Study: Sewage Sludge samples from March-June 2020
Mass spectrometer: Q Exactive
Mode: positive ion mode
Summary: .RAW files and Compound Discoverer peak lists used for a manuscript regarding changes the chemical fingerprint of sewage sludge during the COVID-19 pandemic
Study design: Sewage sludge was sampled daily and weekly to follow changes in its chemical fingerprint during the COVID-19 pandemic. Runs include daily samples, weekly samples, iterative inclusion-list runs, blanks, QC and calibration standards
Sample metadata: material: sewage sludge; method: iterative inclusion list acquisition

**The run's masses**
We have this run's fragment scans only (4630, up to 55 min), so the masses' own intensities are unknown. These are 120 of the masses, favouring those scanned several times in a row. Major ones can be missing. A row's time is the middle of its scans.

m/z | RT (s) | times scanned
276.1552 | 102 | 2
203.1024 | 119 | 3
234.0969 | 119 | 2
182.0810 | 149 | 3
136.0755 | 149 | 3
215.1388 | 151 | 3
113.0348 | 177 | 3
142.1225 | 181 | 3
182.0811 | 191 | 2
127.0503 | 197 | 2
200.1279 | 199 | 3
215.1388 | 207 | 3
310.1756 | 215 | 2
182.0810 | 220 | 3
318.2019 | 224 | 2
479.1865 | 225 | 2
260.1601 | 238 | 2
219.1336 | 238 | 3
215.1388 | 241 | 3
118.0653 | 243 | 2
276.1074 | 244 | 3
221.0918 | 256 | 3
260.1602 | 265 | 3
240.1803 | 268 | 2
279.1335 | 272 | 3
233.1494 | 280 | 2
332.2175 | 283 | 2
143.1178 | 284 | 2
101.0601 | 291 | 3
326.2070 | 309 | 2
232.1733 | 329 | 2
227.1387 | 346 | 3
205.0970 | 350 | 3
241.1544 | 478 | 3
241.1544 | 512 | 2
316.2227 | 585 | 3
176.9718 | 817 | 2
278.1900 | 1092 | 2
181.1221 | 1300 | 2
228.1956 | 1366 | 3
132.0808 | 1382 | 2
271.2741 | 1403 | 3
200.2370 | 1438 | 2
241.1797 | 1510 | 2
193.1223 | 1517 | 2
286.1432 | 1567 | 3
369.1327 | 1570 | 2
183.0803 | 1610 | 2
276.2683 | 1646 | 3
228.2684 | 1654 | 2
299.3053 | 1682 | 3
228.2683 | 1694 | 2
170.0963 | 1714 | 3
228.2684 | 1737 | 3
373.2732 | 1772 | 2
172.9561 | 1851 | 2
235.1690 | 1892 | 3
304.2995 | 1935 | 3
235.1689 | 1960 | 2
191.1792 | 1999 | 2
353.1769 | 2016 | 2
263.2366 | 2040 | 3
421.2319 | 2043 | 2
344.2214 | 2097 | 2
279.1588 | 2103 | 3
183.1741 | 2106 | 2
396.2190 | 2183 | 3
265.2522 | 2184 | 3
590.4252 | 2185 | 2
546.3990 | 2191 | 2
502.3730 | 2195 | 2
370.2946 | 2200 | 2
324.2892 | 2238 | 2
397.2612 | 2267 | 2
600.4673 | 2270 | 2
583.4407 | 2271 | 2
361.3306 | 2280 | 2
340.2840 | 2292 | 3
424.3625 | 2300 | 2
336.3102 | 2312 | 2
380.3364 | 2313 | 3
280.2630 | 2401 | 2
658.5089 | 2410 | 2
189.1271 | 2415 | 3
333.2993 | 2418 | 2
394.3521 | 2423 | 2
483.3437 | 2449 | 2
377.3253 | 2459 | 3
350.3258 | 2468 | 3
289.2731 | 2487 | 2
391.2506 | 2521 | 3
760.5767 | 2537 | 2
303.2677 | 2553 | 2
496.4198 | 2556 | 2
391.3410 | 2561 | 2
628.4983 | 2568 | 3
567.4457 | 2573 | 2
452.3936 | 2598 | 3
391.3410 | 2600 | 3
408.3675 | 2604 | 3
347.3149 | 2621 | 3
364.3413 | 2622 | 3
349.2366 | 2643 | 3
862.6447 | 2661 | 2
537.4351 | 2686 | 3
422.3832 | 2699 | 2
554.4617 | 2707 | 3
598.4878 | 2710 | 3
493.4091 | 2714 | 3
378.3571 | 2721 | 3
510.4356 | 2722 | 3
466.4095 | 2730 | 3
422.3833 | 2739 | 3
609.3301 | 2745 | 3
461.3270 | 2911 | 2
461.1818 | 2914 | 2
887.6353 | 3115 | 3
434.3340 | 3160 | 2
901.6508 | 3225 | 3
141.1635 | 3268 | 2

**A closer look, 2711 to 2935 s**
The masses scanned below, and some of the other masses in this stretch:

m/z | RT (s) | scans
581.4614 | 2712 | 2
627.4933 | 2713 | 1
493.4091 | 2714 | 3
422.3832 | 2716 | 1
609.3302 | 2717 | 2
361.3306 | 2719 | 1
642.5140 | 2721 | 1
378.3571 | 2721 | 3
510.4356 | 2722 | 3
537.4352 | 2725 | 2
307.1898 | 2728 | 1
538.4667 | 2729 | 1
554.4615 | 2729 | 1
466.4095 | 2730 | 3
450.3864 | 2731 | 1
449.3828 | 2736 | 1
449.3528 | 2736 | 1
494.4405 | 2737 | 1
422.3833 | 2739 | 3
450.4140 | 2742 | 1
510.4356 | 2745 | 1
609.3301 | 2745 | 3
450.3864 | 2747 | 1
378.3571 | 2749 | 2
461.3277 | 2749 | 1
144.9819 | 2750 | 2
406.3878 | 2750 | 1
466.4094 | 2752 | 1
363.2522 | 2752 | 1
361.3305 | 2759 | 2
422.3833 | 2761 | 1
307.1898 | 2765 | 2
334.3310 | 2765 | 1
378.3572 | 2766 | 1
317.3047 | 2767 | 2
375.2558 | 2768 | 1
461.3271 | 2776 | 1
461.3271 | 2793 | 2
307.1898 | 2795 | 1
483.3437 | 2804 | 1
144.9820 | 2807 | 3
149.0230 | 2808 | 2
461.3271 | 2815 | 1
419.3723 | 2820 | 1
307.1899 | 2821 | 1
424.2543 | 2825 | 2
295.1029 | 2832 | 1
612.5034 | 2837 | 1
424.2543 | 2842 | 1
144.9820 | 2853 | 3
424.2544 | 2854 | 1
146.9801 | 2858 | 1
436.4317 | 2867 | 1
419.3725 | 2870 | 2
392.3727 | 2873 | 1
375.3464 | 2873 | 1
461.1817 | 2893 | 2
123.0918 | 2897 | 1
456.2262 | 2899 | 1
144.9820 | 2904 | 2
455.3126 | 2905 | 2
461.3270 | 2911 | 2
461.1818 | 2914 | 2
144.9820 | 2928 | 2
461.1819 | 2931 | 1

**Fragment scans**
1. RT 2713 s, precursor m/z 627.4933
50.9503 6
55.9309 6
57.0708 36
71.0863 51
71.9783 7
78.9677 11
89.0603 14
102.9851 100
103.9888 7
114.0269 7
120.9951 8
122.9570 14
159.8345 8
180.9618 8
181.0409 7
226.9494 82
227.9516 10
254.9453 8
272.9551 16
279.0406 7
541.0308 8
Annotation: Tentative composition C33H69O10+. What was isolated is the M+2 isotope of that ion.

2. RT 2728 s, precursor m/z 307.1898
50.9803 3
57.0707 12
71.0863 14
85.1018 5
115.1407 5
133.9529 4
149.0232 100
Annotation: C18H27O4+; most likely C18H26O4 as [M+H]+. No structure assigned. Estimated probability 0.99.
Annotated peaks:
57.0707 C4H9+
71.0863 C5H11+
85.1018 C6H13+
149.0232 C8H5O3+

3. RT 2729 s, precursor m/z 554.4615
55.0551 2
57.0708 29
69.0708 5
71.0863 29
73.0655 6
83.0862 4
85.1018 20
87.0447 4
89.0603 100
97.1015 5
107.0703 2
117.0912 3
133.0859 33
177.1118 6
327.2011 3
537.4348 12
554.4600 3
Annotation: Tentatively CCCCCCCCCCCCCCCOCCOCCOCCOCCOCCOCCOCCO or a related isomer (C29H60O8, [M+NH4]+). Estimated probability 0.65. Class: Organooxygen compounds.
Annotated peaks:
57.0708 C4H9+
69.0708 C5H9+
71.0863 C5H11+
73.0655 C4H9O+
85.1018 C6H13+
97.1015 C7H13+
554.4600 C29H64NO8+ precursor

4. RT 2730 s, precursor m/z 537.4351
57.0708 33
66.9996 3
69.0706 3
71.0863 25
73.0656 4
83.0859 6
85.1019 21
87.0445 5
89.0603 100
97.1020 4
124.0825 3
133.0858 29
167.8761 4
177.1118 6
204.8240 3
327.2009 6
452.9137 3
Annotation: Comes out with scan 3, and the two masses fit one molecule, C29H60O8, as [M+NH4]+ there and [M+H]+ here. The ion is then C29H61O8+.
Possible structures for C29H60O8 [M+H]+ (probability):
CCCCCCCCCCCCCCCOCCOCCOCCOCCOCCOCCOCCO: 47%
CC(C)CCCC(C)CCCC(C)CCOCCOCCOCCOCCOCCOCCOCCO: 4%
other: 49%
Annotated peaks:
57.0708 C4H9+
71.0863 C5H11+
83.0859 C6H11+
85.1019 C6H13+
87.0445 C4H7O2+
97.1020 C7H13+

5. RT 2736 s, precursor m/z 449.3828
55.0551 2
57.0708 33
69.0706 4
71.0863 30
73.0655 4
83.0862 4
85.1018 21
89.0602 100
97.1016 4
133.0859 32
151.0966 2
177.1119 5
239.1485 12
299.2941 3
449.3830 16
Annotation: Tentatively CCCCCCCCCCCCCCCOCCOCCOCCOCCOCCO or a related isomer (C25H52O6, [M+H]+). Estimated probability 0.54.
Annotated peaks:
57.0708 C4H9+
69.0706 C5H9+
71.0863 C5H11+
73.0655 C4H9O+
85.1018 C6H13+
97.1016 C7H13+
449.3830 C25H53O6+ precursor

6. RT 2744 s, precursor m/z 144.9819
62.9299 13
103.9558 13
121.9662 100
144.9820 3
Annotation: Likely inorganic or metal-containing ion. Estimated probability 0.80.

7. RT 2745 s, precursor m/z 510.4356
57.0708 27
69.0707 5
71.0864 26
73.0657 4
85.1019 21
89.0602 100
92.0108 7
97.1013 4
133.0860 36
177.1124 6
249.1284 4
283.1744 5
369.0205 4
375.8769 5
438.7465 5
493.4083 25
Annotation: C27H60NO7+; most likely C27H56O7 as [M+NH4]+. No structure assigned. Estimated probability 0.98.
Possible structures for C27H56O7 [M+NH4]+ (probability):
CCCCCCCCCCCCCCCOCCOCCOCCOCCOCCOCCO: 57%
other: 43%
Annotated peaks:
57.0708 C4H9+
69.0707 C5H9+
71.0864 C5H11+
73.0657 C4H9O+
85.1019 C6H13+
97.1013 C7H13+

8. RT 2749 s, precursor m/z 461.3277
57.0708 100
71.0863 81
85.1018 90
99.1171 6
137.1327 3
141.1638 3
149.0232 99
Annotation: Fragments with one fitting formula: 99.1171 C7H15+, 85.1018 C6H13+.

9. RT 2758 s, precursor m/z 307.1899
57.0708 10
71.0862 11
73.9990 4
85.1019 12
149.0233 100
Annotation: C18H27O4+; most likely C18H26O4 as [M+H]+. No structure assigned. Estimated probability 0.99.
Annotated peaks:
57.0708 C4H9+
71.0862 C5H11+
85.1019 C6H13+
149.0233 C8H5O3+

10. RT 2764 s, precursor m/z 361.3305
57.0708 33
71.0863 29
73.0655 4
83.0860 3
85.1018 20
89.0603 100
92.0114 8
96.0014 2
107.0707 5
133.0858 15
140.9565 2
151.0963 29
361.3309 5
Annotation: C21H45O4+; most likely C21H44O4 as [M+H]+. No structure assigned. Estimated probability 0.99.
Possible structures for C21H44O4 [M+H]+ (probability):
2-[2-(2-pentadecoxyethoxy)ethoxy]ethanol, CCCCCCCCCCCCCCCOCCOCCOCCO: 60%
other: 40%
Annotated peaks:
57.0708 C4H9+
71.0863 C5H11+
85.1018 C6H13+
107.0707 C4H11O3+
151.0963 C6H15O4+
361.3309 C21H45O4+ precursor

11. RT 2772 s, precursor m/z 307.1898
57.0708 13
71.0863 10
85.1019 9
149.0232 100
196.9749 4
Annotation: C18H27O4+; most likely C18H26O4 as [M+H]+. No structure assigned. Estimated probability 0.99.
Annotated peaks:
57.0708 C4H9+
71.0863 C5H11+
85.1019 C6H13+
149.0232 C8H5O3+

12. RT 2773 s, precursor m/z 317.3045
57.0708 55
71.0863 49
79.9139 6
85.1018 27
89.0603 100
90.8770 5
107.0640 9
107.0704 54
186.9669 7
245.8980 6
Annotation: C19H41O3+; most likely C19H40O3 as [M+H]+. No structure assigned. Estimated probability 0.95.
Possible structures for C19H40O3 [M+H]+ (probability):
2-(2-pentadecoxyethoxy)ethanol, CCCCCCCCCCCCCCCOCCOCCO: 25%
CC(C)CCCCCCCCCCCCOCCOCCO (in silico): 4%
2-[2-(3,7,11-trimethyldodecoxy)ethoxy]ethanol, CC(C)CCCC(C)CCCC(C)CCOCCOCCO: 3%
other: 68%
Annotated peaks:
57.0708 C4H9+
71.0863 C5H11+
85.1018 C6H13+
107.0704 C4H11O3+

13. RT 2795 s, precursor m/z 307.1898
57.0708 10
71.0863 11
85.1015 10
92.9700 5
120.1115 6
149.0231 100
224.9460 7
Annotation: C18H27O4+; most likely C18H26O4 as [M+H]+. No structure assigned. Estimated probability 0.99. Class: Benzene and substituted derivatives.
Annotated peaks:
57.0708 C4H9+
71.0863 C5H11+
85.1015 C6H13+
149.0231 C8H5O3+

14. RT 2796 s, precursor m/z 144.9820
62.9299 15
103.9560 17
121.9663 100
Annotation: Likely inorganic or metal-containing ion. Estimated probability 0.80.

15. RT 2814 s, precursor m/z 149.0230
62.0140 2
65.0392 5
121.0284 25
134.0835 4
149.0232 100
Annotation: The ion is C8H5O3+. Possibly formed in the source. Estimated probability 1.00.
Annotated peaks:
65.0392 C5H5+
121.0284 C7H5O2+
149.0232 C8H5O3+ precursor

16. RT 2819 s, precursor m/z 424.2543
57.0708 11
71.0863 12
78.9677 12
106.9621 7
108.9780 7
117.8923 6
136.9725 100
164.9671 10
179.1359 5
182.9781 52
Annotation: C20H42NO4S2+; most likely C20H38O4S2 as [M+NH4]+. No structure assigned. Estimated probability 0.93.
Possible structures for C20H38O4S2 [M+NH4]+ (probability):
CCCCC(CC)COC(=O)CSSCC(=O)OCC(CC)CCCC: 21%
CC(C)CCCCCOC(=O)CSSCC(=O)OCCCCCC(C)C: 7%
octyl 2-[(2-octoxy-2-oxoethyl)disulfanyl]acetate, CCCCCCCCOC(=O)CSSCC(=O)OCCCCCCCC: 4%
CCCCCC(CC)OC(=O)CSSCC(=O)OC(CC)CCCCC: 4%
other: 64%
Annotated peaks:
57.0708 C4H9+
71.0863 C5H11+
78.9677 CH3S2+
106.9621 C2H3OS2+
108.9780 C2H5OS2+
136.9725 C3H5O2S2+
164.9671 C4H5O3S2+
182.9781 C4H7O4S2+

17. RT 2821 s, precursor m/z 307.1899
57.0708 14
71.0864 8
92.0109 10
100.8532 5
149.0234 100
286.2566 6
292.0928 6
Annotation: C18H27O4+; most likely C18H26O4 as [M+H]+. No structure assigned. Estimated probability 0.97.
Annotated peaks:
57.0708 C4H9+
71.0864 C5H11+
149.0234 C8H5O3+

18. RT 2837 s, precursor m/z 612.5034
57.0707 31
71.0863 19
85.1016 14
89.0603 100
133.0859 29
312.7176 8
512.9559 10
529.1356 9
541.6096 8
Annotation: Tentatively CCCCCCCCCCCCCCCCOCCOCCOCCOCCOCCOCCOCCOCCO or a related isomer (C32H66O9, [M+NH4]+). Estimated probability 0.66.
Annotated peaks:
57.0707 C4H9+
71.0863 C5H11+
85.1016 C6H13+

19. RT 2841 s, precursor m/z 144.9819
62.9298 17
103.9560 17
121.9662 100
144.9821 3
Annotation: Likely inorganic or metal-containing ion. Estimated probability 0.80.

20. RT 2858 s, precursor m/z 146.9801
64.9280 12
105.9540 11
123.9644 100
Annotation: Probably not a sample metabolite as such: magnesium adduct ion, MgC2H4N2O2Cl+. Estimated probability 0.69.

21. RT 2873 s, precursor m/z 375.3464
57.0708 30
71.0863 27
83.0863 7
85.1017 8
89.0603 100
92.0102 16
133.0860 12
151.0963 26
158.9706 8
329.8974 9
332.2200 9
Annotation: Tentatively 1-[2-[2-(2-butoxyethoxy)ethoxy]ethoxy]dodecane, CCCCCCCCCCCCOCCOCCOCCOCCCC or a related isomer (C22H46O4, [M+H]+). Estimated probability 0.59.
Annotated peaks:
57.0708 C4H9+
71.0863 C5H11+
83.0863 C6H11+
85.1017 C6H13+
151.0963 C6H15O4+

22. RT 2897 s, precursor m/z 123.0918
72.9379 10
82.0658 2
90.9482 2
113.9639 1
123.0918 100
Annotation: C7H11N2+; most likely C7H10N2 as [M+H]+. No structure assigned.

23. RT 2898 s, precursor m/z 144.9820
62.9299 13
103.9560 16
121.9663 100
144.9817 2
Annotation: Likely inorganic or metal-containing ion. Estimated probability 0.80.

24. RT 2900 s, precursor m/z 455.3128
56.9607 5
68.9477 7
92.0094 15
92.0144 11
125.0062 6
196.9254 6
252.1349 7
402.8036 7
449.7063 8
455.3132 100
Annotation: The ion is C27H44NaO4+. This ion alone may not settle the call.

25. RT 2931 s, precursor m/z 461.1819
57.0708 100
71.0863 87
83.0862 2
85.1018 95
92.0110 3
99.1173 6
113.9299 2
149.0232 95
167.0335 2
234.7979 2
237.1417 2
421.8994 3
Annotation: Fragments with one fitting formula: 99.1173 C7H15+, 85.1018 C6H13+.

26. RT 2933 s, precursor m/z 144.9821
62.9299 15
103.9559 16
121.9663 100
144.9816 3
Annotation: Likely inorganic or metal-containing ion. Estimated probability 0.80.

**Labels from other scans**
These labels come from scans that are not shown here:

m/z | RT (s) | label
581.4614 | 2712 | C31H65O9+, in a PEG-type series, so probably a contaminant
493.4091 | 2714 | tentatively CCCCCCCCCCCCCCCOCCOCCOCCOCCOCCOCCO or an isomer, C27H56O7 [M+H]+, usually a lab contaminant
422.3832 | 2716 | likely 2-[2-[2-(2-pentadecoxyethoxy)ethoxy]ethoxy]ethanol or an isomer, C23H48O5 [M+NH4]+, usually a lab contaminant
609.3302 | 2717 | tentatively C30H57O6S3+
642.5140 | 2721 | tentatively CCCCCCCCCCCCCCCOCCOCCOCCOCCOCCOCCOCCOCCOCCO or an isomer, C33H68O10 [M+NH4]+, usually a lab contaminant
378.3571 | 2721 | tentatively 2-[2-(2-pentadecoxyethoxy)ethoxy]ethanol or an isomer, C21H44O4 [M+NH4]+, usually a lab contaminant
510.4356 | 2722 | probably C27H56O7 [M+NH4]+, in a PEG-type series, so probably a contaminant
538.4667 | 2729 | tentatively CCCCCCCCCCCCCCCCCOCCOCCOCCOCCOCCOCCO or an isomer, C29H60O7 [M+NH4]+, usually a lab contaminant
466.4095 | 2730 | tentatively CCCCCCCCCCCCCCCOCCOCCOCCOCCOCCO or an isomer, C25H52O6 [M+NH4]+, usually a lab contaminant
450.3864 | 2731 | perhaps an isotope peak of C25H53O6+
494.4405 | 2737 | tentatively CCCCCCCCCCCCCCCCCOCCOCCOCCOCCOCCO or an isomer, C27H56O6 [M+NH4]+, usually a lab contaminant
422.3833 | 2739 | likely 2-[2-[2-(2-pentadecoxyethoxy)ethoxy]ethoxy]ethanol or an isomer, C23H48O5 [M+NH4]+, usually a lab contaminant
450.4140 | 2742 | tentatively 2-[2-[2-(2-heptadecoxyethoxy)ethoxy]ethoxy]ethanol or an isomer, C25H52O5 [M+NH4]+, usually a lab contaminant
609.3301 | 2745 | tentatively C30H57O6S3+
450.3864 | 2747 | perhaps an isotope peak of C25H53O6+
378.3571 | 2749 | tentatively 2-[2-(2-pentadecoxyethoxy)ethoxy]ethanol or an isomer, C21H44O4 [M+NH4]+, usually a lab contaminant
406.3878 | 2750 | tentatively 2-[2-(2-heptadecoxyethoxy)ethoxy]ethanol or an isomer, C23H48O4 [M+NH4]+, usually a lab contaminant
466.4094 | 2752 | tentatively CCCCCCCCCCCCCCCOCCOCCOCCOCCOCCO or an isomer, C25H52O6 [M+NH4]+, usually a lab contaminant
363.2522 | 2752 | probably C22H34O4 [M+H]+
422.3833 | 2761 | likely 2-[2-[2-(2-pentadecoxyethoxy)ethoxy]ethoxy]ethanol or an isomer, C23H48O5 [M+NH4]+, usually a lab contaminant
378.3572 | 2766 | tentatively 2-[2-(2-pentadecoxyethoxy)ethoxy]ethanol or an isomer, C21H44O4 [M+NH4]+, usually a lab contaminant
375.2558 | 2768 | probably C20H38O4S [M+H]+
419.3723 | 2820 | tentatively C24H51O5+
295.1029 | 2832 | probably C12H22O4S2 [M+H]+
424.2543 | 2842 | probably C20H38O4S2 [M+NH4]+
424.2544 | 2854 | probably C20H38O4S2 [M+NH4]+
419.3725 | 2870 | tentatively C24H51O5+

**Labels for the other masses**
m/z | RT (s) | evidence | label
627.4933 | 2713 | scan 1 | perhaps an isotope peak of C33H69O10+
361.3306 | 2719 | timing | probably [M+H]+ of the molecule that gives 378.3571 (tentatively 2-[2-(2-pentadecoxyethoxy)ethoxy]ethanol or an isomer), usually a lab contaminant
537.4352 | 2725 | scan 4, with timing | probably [M+H]+ of the molecule that gives 554.4615 (tentatively CCCCCCCCCCCCCCCOCCOCCOCCOCCOCCOCCOCCO or an isomer), usually a lab contaminant
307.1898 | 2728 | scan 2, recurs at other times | probably C18H26O4 [M+H]+ (perhaps background, or a peak's tail)
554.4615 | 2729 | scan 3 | tentatively CCCCCCCCCCCCCCCOCCOCCOCCOCCOCCOCCOCCO or an isomer, C29H60O8 [M+NH4]+, usually a lab contaminant
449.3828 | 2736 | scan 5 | tentatively CCCCCCCCCCCCCCCOCCOCCOCCOCCOCCO or an isomer, C25H52O6 [M+H]+, usually a lab contaminant
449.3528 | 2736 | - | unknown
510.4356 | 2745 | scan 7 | probably C27H56O7 [M+NH4]+, in a PEG-type series, so probably a contaminant
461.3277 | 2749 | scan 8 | unknown
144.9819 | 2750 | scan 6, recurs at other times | probably an inorganic or metal-containing ion (perhaps background, or a peak's tail)
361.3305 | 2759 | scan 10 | probably C21H44O4 [M+H]+
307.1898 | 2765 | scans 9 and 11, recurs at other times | probably C18H26O4 [M+H]+ (perhaps background, or a peak's tail)
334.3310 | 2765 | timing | probably [M+NH4]+ of the molecule that gives 317.3047 (C19H40O3)
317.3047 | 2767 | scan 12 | probably C19H40O3 [M+H]+
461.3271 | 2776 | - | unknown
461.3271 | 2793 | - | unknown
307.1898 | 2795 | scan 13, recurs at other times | probably C18H26O4 [M+H]+ (perhaps background, or a peak's tail)
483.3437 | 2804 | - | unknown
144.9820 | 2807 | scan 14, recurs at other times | probably an inorganic or metal-containing ion (perhaps background, or a peak's tail)
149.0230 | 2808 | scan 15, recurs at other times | C8H5O3+ (perhaps background, or a peak's tail)
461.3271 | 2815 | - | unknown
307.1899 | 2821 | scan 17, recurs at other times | probably C18H26O4 [M+H]+ (perhaps background, or a peak's tail)
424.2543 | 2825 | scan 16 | probably C20H38O4S2 [M+NH4]+
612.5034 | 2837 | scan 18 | tentatively CCCCCCCCCCCCCCCCOCCOCCOCCOCCOCCOCCOCCOCCO or an isomer, C32H66O9 [M+NH4]+, usually a lab contaminant
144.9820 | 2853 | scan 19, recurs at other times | probably an inorganic or metal-containing ion (perhaps background, or a peak's tail)
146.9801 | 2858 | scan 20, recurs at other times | probably a magnesium adduct ion (perhaps background, or a peak's tail)
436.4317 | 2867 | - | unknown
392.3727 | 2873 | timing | probably [M+NH4]+ of the molecule that gives 375.3464 (C22H46O4), usually a lab contaminant
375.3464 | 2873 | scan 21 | tentatively 1-[2-[2-(2-butoxyethoxy)ethoxy]ethoxy]dodecane or an isomer, C22H46O4 [M+H]+, usually a lab contaminant
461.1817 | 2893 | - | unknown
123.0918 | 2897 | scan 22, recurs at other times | probably C7H10N2 [M+H]+ (perhaps background, or a peak's tail)
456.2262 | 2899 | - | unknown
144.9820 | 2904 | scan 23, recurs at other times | probably an inorganic or metal-containing ion (perhaps background, or a peak's tail)
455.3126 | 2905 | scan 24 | probably C27H44NaO4+
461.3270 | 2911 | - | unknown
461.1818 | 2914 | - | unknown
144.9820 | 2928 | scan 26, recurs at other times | probably an inorganic or metal-containing ion (perhaps background, or a peak's tail)
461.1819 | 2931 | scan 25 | unknown

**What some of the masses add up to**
- At 2721 s, 2 masses probably come from one molecule, tentatively 2-[2-(2-pentadecoxyethoxy)ethoxy]ethanol or an isomer (C21H44O4), usually a lab contaminant: 378.3571 [M+NH4]+ and 361.3306 [M+H]+.
- At 2729 s, 2 masses probably come from one molecule, tentatively CCCCCCCCCCCCCCCOCCOCCOCCOCCOCCOCCOCCO or an isomer (C29H60O8), usually a lab contaminant: 554.4615 [M+NH4]+ and 537.4352 [M+H]+.
- At 2767 s, 2 masses probably come from one molecule, C19H40O3: 317.3047 [M+H]+ and 334.3310 [M+NH4]+.
- At 2873 s, 2 masses probably come from one molecule, tentatively 1-[2-[2-(2-butoxyethoxy)ethoxy]ethoxy]dodecane or an isomer (C22H46O4), usually a lab contaminant: 375.3464 [M+H]+ and 392.3727 [M+NH4]+.